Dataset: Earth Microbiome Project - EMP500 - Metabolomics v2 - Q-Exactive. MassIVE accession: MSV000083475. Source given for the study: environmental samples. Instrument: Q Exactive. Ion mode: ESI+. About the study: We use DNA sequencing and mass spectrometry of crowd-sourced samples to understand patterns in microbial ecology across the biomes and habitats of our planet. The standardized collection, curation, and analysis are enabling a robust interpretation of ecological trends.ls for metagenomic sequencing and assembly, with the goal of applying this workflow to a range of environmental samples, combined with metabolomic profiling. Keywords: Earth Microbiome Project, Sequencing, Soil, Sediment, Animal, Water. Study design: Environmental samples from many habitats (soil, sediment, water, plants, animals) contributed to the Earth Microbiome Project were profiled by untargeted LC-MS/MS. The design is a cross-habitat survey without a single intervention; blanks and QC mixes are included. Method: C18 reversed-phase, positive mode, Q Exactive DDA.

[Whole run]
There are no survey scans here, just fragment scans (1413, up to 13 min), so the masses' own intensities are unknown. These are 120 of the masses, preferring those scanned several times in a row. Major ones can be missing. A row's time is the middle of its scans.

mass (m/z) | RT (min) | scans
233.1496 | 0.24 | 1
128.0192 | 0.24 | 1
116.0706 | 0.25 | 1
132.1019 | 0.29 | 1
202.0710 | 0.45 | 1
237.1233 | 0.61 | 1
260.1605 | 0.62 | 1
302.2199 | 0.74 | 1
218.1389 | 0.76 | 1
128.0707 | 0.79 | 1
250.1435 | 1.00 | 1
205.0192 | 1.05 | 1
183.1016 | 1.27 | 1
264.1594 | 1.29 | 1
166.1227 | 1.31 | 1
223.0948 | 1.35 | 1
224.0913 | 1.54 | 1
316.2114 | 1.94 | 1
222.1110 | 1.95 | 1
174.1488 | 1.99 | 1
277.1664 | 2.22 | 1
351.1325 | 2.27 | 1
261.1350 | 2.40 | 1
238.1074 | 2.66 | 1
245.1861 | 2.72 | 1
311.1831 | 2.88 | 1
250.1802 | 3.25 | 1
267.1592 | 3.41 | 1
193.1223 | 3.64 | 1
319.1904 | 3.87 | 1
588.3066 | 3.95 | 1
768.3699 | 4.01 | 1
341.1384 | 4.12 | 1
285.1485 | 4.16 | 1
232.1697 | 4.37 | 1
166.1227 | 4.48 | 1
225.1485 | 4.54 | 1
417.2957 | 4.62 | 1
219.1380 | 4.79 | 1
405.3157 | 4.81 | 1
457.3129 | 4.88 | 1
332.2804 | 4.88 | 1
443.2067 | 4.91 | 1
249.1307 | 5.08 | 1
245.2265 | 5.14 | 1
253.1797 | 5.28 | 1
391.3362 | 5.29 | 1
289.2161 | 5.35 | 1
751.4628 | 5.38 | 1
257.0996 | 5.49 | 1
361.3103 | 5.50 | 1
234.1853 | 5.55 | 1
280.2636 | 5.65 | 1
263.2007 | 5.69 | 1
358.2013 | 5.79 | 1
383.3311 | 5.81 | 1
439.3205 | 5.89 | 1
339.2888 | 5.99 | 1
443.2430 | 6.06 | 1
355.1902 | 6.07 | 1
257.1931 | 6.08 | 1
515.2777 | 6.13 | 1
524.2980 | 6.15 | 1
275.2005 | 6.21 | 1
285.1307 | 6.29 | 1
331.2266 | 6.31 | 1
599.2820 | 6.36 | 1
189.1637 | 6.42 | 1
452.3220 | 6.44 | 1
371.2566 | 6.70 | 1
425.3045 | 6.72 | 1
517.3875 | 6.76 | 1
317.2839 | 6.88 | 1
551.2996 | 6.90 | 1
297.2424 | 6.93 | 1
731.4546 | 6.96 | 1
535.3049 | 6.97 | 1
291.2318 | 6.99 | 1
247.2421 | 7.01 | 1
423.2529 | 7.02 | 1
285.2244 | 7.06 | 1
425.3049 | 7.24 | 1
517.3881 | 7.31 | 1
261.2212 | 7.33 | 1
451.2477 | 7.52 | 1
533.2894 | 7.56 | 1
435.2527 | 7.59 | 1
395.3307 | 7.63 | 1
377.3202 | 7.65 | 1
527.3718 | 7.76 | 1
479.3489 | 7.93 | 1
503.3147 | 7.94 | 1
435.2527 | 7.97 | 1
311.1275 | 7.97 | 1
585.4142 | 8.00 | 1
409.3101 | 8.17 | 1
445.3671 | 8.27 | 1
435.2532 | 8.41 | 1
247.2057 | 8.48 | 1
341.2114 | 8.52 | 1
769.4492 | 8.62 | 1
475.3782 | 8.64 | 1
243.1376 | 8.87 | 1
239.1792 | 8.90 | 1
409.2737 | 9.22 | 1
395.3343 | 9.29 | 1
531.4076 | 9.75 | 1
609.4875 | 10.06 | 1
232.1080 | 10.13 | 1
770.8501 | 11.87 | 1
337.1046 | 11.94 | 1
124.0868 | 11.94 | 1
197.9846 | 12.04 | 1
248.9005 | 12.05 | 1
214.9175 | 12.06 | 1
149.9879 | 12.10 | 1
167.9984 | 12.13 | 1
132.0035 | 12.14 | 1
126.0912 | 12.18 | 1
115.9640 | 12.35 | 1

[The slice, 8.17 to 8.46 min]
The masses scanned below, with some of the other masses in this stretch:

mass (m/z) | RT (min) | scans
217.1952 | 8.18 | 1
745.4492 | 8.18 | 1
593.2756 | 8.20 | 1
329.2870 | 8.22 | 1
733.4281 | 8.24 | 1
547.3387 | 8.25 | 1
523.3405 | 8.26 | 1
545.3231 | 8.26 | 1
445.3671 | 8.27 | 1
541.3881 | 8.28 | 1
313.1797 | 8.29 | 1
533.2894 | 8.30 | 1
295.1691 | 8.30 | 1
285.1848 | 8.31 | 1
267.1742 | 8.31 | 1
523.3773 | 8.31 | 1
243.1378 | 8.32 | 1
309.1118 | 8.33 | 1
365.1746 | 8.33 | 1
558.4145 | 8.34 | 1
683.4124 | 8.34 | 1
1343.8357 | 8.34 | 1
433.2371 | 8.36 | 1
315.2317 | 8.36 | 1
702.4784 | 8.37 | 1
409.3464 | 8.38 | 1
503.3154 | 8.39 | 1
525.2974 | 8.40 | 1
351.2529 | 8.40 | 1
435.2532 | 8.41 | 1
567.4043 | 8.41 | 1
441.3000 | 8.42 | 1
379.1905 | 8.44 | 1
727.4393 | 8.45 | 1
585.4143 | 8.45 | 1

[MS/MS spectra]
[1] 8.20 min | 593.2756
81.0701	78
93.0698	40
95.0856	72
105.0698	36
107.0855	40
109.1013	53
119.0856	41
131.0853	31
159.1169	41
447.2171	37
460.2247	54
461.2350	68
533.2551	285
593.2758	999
Ion formula probably C35H37N4O5+. (p = 0.57).
Peaks: 81.0701: C6H9+ | 93.0698: C7H9+ | 95.0856: C7H11+ | 105.0698: C8H9+ | 107.0855: C8H11+ | 109.1013: C8H13+ | 119.0856: C9H11+ | 131.0853: C10H11+ | 461.2350: C32H31NO2+• | 533.2551: C33H33N4O3+ (loss of C2H4O2) | 593.2758: precursor

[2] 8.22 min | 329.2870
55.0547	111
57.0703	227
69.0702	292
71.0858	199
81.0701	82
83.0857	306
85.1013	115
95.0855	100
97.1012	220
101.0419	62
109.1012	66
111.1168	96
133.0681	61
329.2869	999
Formula only (level 4): C20H40OS, [M+H]+.
Peaks: 55.0547: C4H7+ | 57.0703: C4H9+ | 69.0702: C5H9+ | 71.0858: C5H11+ | 81.0701: C6H9+ | 83.0857: C6H11+ | 85.1013: C6H13+ | 95.0855: C7H11+ | 97.1012: C7H13+ | 101.0419: C5H9S+ | 109.1012: C8H13+ | 111.1168: C8H15+ | 133.0681: C6H13OS+ | 329.2869: precursor

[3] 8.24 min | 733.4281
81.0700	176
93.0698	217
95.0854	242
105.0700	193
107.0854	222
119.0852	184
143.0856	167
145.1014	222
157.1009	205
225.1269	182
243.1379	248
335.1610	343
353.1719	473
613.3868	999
By mass alone: 157.1009 C12H13+, 143.0856 C11H11+, 119.0852 C9H11+, 107.0854 C8H11+, 105.0700 C8H9+, 95.0854 C7H11+, 93.0698 C7H9+, 81.0700 C6H9+. Ranked ion formulas (unconfirmed): C37H66O12P+ 0.41; C42H62NaO9+ 0.14. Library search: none.

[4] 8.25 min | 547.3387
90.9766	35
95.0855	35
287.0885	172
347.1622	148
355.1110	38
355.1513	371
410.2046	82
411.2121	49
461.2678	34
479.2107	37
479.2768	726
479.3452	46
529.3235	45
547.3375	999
Ion C28H52O8P+, likely [M+H]+ of C28H51O8P; structure open. This scan alone may not settle the call. (p = 0.77).
Peaks: 95.0855: C7H11+ | 287.0885: C9H20O8P+ | 347.1622: C16H28O6P+ | 355.1513: C14H28O8P+ | 479.2768: C23H44O8P+ (loss of C5H8) | 547.3375: precursor

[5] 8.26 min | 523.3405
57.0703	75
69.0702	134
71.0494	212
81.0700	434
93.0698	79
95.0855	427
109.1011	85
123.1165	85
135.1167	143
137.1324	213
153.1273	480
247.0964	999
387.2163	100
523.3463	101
By mass alone: 153.1273 C10H17O+, 137.1324 C10H17+, 123.1165 C9H15+, 109.1011 C8H13+, 95.0855 C7H11+, 93.0698 C7H9+, 81.0700 C6H9+, 71.0494 C4H7O+, 69.0702 C5H9+, 57.0703 C4H9+. Ranked ion formulas (unconfirmed): C33H47O5+ 0.18. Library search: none.

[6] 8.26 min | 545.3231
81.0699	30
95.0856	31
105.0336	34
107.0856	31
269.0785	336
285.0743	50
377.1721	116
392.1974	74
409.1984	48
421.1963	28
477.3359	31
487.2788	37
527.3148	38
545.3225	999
By mass alone: 107.0856 C8H11+, 95.0856 C7H11+, 81.0699 C6H9+. Ranked ion formulas (unconfirmed): C25H50N2NaO7S+ 0.09. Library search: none.

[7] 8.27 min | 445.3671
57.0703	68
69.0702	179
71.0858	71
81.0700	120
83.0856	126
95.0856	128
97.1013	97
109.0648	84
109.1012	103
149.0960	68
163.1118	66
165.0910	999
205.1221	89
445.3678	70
Composition C29H49O3+; not identified further. (p = 1.00).
Peaks: 57.0703: C4H9+ | 69.0702: C5H9+ | 71.0858: C5H11+ | 81.0700: C6H9+ | 83.0856: C6H11+ | 95.0856: C7H11+ | 97.1013: C7H13+ | 109.0648: C7H9O+ | 109.1012: C8H13+ | 149.0960: C10H13O+ | 163.1118: C11H15O+ | 165.0910: C10H13O2+ | 205.1221: C13H17O2+ | 445.3678: precursor

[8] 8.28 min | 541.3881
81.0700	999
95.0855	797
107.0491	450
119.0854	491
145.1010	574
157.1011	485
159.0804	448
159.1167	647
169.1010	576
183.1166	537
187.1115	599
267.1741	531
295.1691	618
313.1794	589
Ion formula probably C34H53O5+. (p = 0.89).
Peaks: 81.0700: C6H9+ | 95.0855: C7H11+ | 107.0491: C7H7O+ | 119.0854: C9H11+ | 157.1011: C12H13+ | 159.0804: C11H11O+ | 169.1010: C13H13+ | 183.1166: C14H15+ | 187.1115: C13H15O+ | 267.1741: C19H23O+ | 295.1691: C20H23O2+ | 313.1794: C20H25O3+

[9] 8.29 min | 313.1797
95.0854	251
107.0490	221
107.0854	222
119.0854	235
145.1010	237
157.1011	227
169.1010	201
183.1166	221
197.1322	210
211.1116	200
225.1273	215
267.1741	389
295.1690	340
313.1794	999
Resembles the [M+H-H2O]+ spectrum of 7-hydroxy-1,4a-dimethyl-9-oxo-7-propan-2-yl-2,3,4,4b,5,6,10,10a-octahydrophenanthrene-1-carboxylic acid (CC(C)C1(O)C=C2C(=O)CC3C(C)(C(=O)O)CCCC3(C)C2CC1, m/z 317.2111); the precursor differs by -H4. Ion formula C20H25O3+. The link is tentative.
Peaks: 95.0854: C7H11+ | 107.0854: C8H11+ | 119.0854: C9H11+ | 157.1011: C12H13+ | 169.1010: C13H13+ | 183.1166: C14H15+ | 197.1322: C15H17+ | 211.1116: C15H15O+ | 267.1741: C19H23O+ (loss of CH2O2) | 295.1690: C20H23O2+ (loss of H2O) | 313.1794: precursor

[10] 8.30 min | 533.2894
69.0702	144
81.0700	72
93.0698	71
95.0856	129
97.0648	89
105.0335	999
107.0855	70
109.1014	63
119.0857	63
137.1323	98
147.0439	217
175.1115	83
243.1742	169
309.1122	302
Ion C33H41O6+, likely [M+H]+ of C33H40O6; structure open. (p = 0.76).
Peaks: 69.0702: C5H9+ | 81.0700: C6H9+ | 93.0698: C7H9+ | 95.0856: C7H11+ | 97.0648: C6H9O+ | 105.0335: C7H5O+ | 107.0855: C8H11+ | 109.1014: C8H13+ | 119.0857: C9H11+ | 137.1323: C10H17+ | 147.0439: C9H7O2+ | 175.1115: C12H15O+ | 243.1742: C17H23O+ | 309.1122: C19H17O4+

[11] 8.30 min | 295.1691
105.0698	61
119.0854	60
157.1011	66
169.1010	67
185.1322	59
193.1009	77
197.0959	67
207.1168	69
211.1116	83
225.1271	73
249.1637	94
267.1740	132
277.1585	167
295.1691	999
Composition C20H23O2+; not identified further. (p = 1.00). Likely class: Prenol lipids.
Peaks: 105.0698: C8H9+ | 119.0854: C9H11+ | 157.1011: C12H13+ | 169.1010: C13H13+ | 185.1322: C14H17+ | 193.1009: C15H13+ | 197.0959: C14H13O+ (loss of C6H10O) | 207.1168: C16H15+ (loss of C4H8O2) | 211.1116: C15H15O+ (loss of C5H8O) | 225.1271: C16H17O+ (loss of C4H6O) | 249.1637: C19H21+ (loss of CH2O2) | 267.1740: C19H23O+ (loss of CO) | 277.1585: C20H21O+ (loss of H2O) | 295.1691: precursor

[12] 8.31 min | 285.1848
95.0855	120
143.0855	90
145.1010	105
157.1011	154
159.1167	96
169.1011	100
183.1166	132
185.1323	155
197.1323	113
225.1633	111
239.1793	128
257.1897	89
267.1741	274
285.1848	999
Composition C19H25O2+; not identified further. (p = 1.00).
Peaks: 95.0855: C7H11+ | 143.0855: C11H11+ | 157.1011: C12H13+ | 169.1011: C13H13+ | 183.1166: C14H15+ | 185.1323: C14H17+ | 197.1323: C15H17+ (loss of C4H8O2) | 225.1633: C17H21+ (loss of C2H4O2) | 239.1793: C18H23+ (loss of CH2O2) | 257.1897: C18H25O+ (loss of CO) | 267.1741: C19H23O+ (loss of H2O) | 285.1848: precursor

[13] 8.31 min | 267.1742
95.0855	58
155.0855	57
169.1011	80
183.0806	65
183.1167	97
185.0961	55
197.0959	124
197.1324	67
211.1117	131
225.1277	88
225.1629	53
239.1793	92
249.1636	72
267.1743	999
Composition C19H23O+; not identified further. (p = 1.00).
Peaks: 95.0855: C7H11+ | 155.0855: C12H11+ | 169.1011: C13H13+ (loss of C6H10O) | 183.0806: C13H11O+ (loss of C6H12) | 183.1167: C14H15+ (loss of C5H8O) | 185.0961: C13H13O+ (loss of C6H10) | 197.0959: C14H13O+ (loss of C5H10) | 197.1324: C15H17+ (loss of C4H6O) | 211.1117: C15H15O+ (loss of C4H8) | 225.1277: C16H17O+ (loss of C3H6) | 225.1629: C17H21+ (loss of C2H2O) | 239.1793: C18H23+ (loss of CO) | 249.1636: C19H21+ (loss of H2O) | 267.1743: precursor

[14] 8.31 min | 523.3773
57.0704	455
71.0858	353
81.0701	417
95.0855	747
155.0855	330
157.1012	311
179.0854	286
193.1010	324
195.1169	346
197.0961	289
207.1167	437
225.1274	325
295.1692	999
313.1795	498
Ion formula probably C34H51O4+. (p = 0.88).
Peaks: 57.0704: C4H9+ | 71.0858: C5H11+ | 81.0701: C6H9+ | 95.0855: C7H11+ | 155.0855: C12H11+ | 157.1012: C12H13+ | 179.0854: C14H11+ | 193.1010: C15H13+ | 195.1169: C15H15+ | 197.0961: C14H13O+ | 207.1167: C16H15+ | 225.1274: C16H17O+ | 295.1692: C20H23O2+ | 313.1795: C20H25O3+

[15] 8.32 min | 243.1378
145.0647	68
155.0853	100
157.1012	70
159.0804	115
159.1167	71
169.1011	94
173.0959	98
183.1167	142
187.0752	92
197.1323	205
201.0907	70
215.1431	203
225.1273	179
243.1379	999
Composition C16H19O2+; not identified further. (p = 1.00).
Peaks: 145.0647: C10H9O+ (loss of C6H10O) | 155.0853: C12H11+ (loss of C4H8O2) | 157.1012: C12H13+ (loss of C4H6O2) | 159.0804: C11H11O+ (loss of C5H8O) | 169.1011: C13H13+ (loss of C3H6O2) | 173.0959: C12H13O+ (loss of C4H6O) | 183.1167: C14H15+ (loss of C2H4O2) | 187.0752: C12H11O2+ (loss of C4H8) | 197.1323: C15H17+ (loss of CH2O2) | 201.0907: C13H13O2+ (loss of C3H6) | 215.1431: C15H19O+ (loss of CO) | 225.1273: C16H17O+ (loss of H2O) | 243.1379: precursor

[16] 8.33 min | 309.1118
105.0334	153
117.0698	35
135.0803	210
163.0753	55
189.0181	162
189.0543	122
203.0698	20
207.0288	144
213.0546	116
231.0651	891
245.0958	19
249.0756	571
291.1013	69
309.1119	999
Composition C19H17O4+; not identified further. Possibly formed in the source. (p = 0.99).
Peaks: 105.0334: C7H5O+ | 135.0803: C9H11O+ | 163.0753: C10H11O2+ | 189.0543: C11H9O3+ | 213.0546: C13H9O3+ (loss of C6H8O) | 231.0651: C13H11O4+ (loss of C6H6) | 291.1013: C19H15O3+ (loss of H2O) | 309.1119: precursor

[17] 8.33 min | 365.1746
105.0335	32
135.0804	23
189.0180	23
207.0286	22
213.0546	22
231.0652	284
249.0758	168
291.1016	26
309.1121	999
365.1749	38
Ion C23H25O4+, likely [M+H]+ of C23H24O4; structure open. (p = 0.94).
Peaks: 231.0652: C13H11O4+ | 309.1121: C19H17O4+ (loss of C4H8) | 365.1749: precursor
Ranked candidates for C23H24O4 [M+H]+: CC(C)=CCc1c(O)c(C(=O)c2ccccc2)c(O)c2c1OC(C)(C)C=C2: 5% | CC(C)=CCc1c(O)c2c(c(C(=O)c3ccccc3)c1O)OC(C)(C)C=C2: 5% | none of these: 90%

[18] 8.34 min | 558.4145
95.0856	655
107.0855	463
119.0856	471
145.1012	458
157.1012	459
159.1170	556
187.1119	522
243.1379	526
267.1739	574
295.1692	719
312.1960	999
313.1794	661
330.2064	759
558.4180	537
Ion formula probably C34H56NO5+. (p = 0.70).
Peaks: 95.0856: C7H11+ | 107.0855: C8H11+ | 119.0856: C9H11+ | 157.1012: C12H13+ | 187.1119: C13H15O+ | 243.1379: C16H19O2+ | 267.1739: C19H23O+ | 295.1692: C20H23O2+ | 312.1960: C20H26NO2+ | 313.1794: C20H25O3+ | 330.2064: C20H28NO3+ | 558.4180: precursor

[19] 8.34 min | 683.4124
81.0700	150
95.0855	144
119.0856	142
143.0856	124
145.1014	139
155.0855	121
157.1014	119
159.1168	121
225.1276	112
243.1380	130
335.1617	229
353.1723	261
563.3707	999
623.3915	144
Mass differences fit C2H4O2 to 623.3915. By mass alone: 157.1014 C12H13+, 155.0855 C12H11+, 143.0856 C11H11+, 119.0856 C9H11+, 95.0855 C7H11+, 81.0700 C6H9+. Ranked ion formulas (unconfirmed): C33H64O12P+ 0.35; C38H60NaO9+ 0.12. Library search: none.

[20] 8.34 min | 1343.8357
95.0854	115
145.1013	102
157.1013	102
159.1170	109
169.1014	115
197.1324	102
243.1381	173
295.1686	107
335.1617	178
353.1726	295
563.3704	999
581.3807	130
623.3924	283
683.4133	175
By mass alone: 169.1014 C13H13+, 157.1013 C12H13+, 95.0854 C7H11+. No formula scored well. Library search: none.

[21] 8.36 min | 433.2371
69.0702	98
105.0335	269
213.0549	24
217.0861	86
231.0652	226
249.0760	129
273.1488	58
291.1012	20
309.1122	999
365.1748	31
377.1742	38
Composition C28H33O4+; not identified further. (p = 0.95).
Peaks: 69.0702: C5H9+ | 105.0335: C7H5O+ | 217.0861: C13H13O3+ | 231.0652: C13H11O4+ | 273.1488: C17H21O3+ | 309.1122: C19H17O4+

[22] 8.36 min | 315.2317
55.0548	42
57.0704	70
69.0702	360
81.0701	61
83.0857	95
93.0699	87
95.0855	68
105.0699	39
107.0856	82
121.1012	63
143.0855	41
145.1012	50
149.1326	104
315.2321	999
Composition C21H31O2+; not identified further. (p = 1.00).
Peaks: 55.0548: C4H7+ | 57.0704: C4H9+ | 69.0702: C5H9+ | 81.0701: C6H9+ | 83.0857: C6H11+ | 93.0699: C7H9+ | 95.0855: C7H11+ | 105.0699: C8H9+ | 107.0856: C8H11+ | 143.0855: C11H11+ | 149.1326: C11H17+ | 315.2321: precursor

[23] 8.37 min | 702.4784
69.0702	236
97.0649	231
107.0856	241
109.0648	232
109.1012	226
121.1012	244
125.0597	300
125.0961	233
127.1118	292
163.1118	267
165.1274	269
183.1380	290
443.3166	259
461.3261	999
Ion formula probably C37H68NO11+. This scan alone may not settle the call. (p = 0.87).
Peaks: 69.0702: C5H9+ | 97.0649: C6H9O+ | 107.0856: C8H11+ | 109.0648: C7H9O+ | 109.1012: C8H13+ | 125.0597: C7H9O2+ | 125.0961: C8H13O+ | 127.1118: C8H15O+ | 163.1118: C11H15O+ | 165.1274: C11H17O+ | 183.1380: C11H19O2+

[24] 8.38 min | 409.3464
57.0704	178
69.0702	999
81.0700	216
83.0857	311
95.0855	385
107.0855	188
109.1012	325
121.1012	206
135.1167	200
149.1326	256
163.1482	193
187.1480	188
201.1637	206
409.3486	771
Composition C29H45O+; not identified further. (p = 1.00).
Peaks: 57.0704: C4H9+ | 69.0702: C5H9+ | 81.0700: C6H9+ | 83.0857: C6H11+ | 95.0855: C7H11+ | 107.0855: C8H11+ | 109.1012: C8H13+ | 149.1326: C11H17+ | 163.1482: C12H19+ | 187.1480: C14H19+ | 201.1637: C15H21+ | 409.3486: precursor

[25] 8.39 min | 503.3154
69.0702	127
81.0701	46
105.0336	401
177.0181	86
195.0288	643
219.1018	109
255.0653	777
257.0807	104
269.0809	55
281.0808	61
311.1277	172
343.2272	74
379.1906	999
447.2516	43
Ion formula probably C33H43O4+. (p = 0.83).
Peaks: 69.0702: C5H9+ | 81.0701: C6H9+ | 105.0336: C7H5O+ | 177.0181: C9H5O4+ | 219.1018: C13H15O3+ | 255.0653: C15H11O4+ | 257.0807: C15H13O4+ | 269.0809: C16H13O4+ | 281.0808: C17H13O4+ | 311.1277: C19H19O4+ | 343.2272: C22H31O3+ | 379.1906: C24H27O4+ | 447.2516: C29H35O4+ (loss of C4H8)

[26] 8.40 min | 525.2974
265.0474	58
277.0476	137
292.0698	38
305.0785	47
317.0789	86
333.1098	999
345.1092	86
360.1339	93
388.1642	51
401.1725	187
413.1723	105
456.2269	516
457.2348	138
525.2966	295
Ion C33H42NaO4+, likely [M+Na]+ of C33H42O4; structure open. (p = 0.83).
Peaks: 265.0474: C14H10NaO4+ | 277.0476: C15H10NaO4+ | 305.0785: C17H14NaO4+ | 317.0789: C18H14NaO4+ | 333.1098: C19H18NaO4+ | 345.1092: C20H18NaO4+ | 401.1725: C24H26NaO4+ | 413.1723: C25H26NaO4+ | 456.2269: C28H33NaO4+• | 457.2348: C28H34NaO4+ (loss of C5H8) | 525.2966: precursor

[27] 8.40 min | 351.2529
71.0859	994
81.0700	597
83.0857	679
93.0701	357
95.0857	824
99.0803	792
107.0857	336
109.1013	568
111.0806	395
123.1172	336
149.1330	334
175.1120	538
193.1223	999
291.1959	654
Ion C21H35O4+, likely [M+H]+ of C21H34O4; structure open. (p = 0.75).
Peaks: 71.0859: C5H11+ | 81.0700: C6H9+ | 83.0857: C6H11+ | 93.0701: C7H9+ | 95.0857: C7H11+ | 99.0803: C6H11O+ | 107.0857: C8H11+ | 109.1013: C8H13+ | 111.0806: C7H11O+ | 123.1172: C9H15+ | 149.1330: C11H17+ | 175.1120: C12H15O+ | 193.1223: C12H17O2+ | 291.1959: C18H27O3+ (loss of C3H8O)

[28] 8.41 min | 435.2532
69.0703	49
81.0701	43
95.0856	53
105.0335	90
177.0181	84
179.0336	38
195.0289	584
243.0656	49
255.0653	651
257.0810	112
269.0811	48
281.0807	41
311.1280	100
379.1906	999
Ion formula probably C28H35O4+. (p = 0.80). Likely class: Benzene and substituted derivatives.
Peaks: 69.0703: C5H9+ | 81.0701: C6H9+ | 95.0856: C7H11+ | 105.0335: C7H5O+ | 177.0181: C9H5O4+ | 243.0656: C14H11O4+ | 255.0653: C15H11O4+ | 257.0810: C15H13O4+ | 269.0811: C16H13O4+ | 281.0807: C17H13O4+ | 311.1280: C19H19O4+ | 379.1906: C24H27O4+ (loss of C4H8)

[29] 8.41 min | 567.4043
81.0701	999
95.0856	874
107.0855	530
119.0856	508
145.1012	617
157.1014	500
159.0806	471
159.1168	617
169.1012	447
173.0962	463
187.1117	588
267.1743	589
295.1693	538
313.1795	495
Composition C36H55O5+; not identified further. (p = 0.93).
Peaks: 81.0701: C6H9+ | 95.0856: C7H11+ | 107.0855: C8H11+ | 119.0856: C9H11+ | 157.1014: C12H13+ | 159.0806: C11H11O+ | 169.1012: C13H13+ | 173.0962: C12H13O+ | 187.1117: C13H15O+ | 267.1743: C19H23O+ | 295.1693: C20H23O2+ | 313.1795: C20H25O3+

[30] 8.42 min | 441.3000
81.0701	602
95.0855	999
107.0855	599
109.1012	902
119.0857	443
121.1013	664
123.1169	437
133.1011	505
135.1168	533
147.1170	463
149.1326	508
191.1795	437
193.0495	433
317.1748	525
Composition C28H41O4+; not identified further. (p = 0.98).
Peaks: 81.0701: C6H9+ | 95.0855: C7H11+ | 107.0855: C8H11+ | 109.1012: C8H13+ | 119.0857: C9H11+ | 123.1169: C9H15+ | 149.1326: C11H17+ | 191.1795: C14H23+ | 193.0495: C10H9O4+ | 317.1748: C19H25O4+

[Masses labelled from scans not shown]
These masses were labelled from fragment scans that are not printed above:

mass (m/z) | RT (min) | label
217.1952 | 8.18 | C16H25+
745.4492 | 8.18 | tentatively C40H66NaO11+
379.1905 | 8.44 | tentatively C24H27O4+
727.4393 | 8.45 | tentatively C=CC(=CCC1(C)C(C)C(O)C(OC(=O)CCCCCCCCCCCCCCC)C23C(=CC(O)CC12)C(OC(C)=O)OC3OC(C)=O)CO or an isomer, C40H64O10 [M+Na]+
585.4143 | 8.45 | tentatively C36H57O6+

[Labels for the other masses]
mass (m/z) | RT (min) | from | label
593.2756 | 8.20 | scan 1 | tentatively C35H37N4O5+
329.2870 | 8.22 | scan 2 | probably C20H40OS [M+H]+
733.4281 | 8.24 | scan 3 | unknown
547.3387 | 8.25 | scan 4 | probably C28H51O8P [M+H]+
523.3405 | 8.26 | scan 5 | unknown
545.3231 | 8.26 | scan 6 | unknown
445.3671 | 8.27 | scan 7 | C29H49O3+
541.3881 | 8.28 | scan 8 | tentatively C34H53O5+
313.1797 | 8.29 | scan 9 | C20H25O3+
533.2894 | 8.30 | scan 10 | probably C33H40O6 [M+H]+
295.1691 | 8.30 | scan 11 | C20H23O2+
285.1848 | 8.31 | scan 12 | C19H25O2+
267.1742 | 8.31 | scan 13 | C19H23O+
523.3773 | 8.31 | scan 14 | tentatively C34H51O4+
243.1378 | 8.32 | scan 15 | C16H19O2+
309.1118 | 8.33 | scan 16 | C19H17O4+
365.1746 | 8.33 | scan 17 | probably C23H24O4 [M+H]+
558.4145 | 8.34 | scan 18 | tentatively C34H56NO5+
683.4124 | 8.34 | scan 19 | unknown
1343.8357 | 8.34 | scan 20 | unknown
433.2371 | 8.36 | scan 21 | C28H33O4+
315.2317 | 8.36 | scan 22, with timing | probably [M+H-2H2O]+ of the molecule that gives 351.2529 (C21H34O4)
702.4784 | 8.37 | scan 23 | tentatively C37H68NO11+
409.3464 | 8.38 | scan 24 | C29H45O+
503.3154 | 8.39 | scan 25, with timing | probably [M+H]+ of the molecule that gives 525.2974 (C33H42O4)
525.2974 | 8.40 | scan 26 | probably C33H42O4 [M+Na]+
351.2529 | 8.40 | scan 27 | probably C21H34O4 [M+H]+
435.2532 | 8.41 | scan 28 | tentatively C28H35O4+
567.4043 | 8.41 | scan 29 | C36H55O5+
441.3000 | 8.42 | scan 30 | C28H41O4+

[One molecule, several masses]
- At 8.40 min, 2 masses probably come from one molecule, C33H42O4: 525.2974 [M+Na]+ and 503.3154 [M+H]+.
- At 8.40 min, 2 masses probably come from one molecule, C21H34O4: 351.2529 [M+H]+ and 315.2317 [M+H-2H2O]+.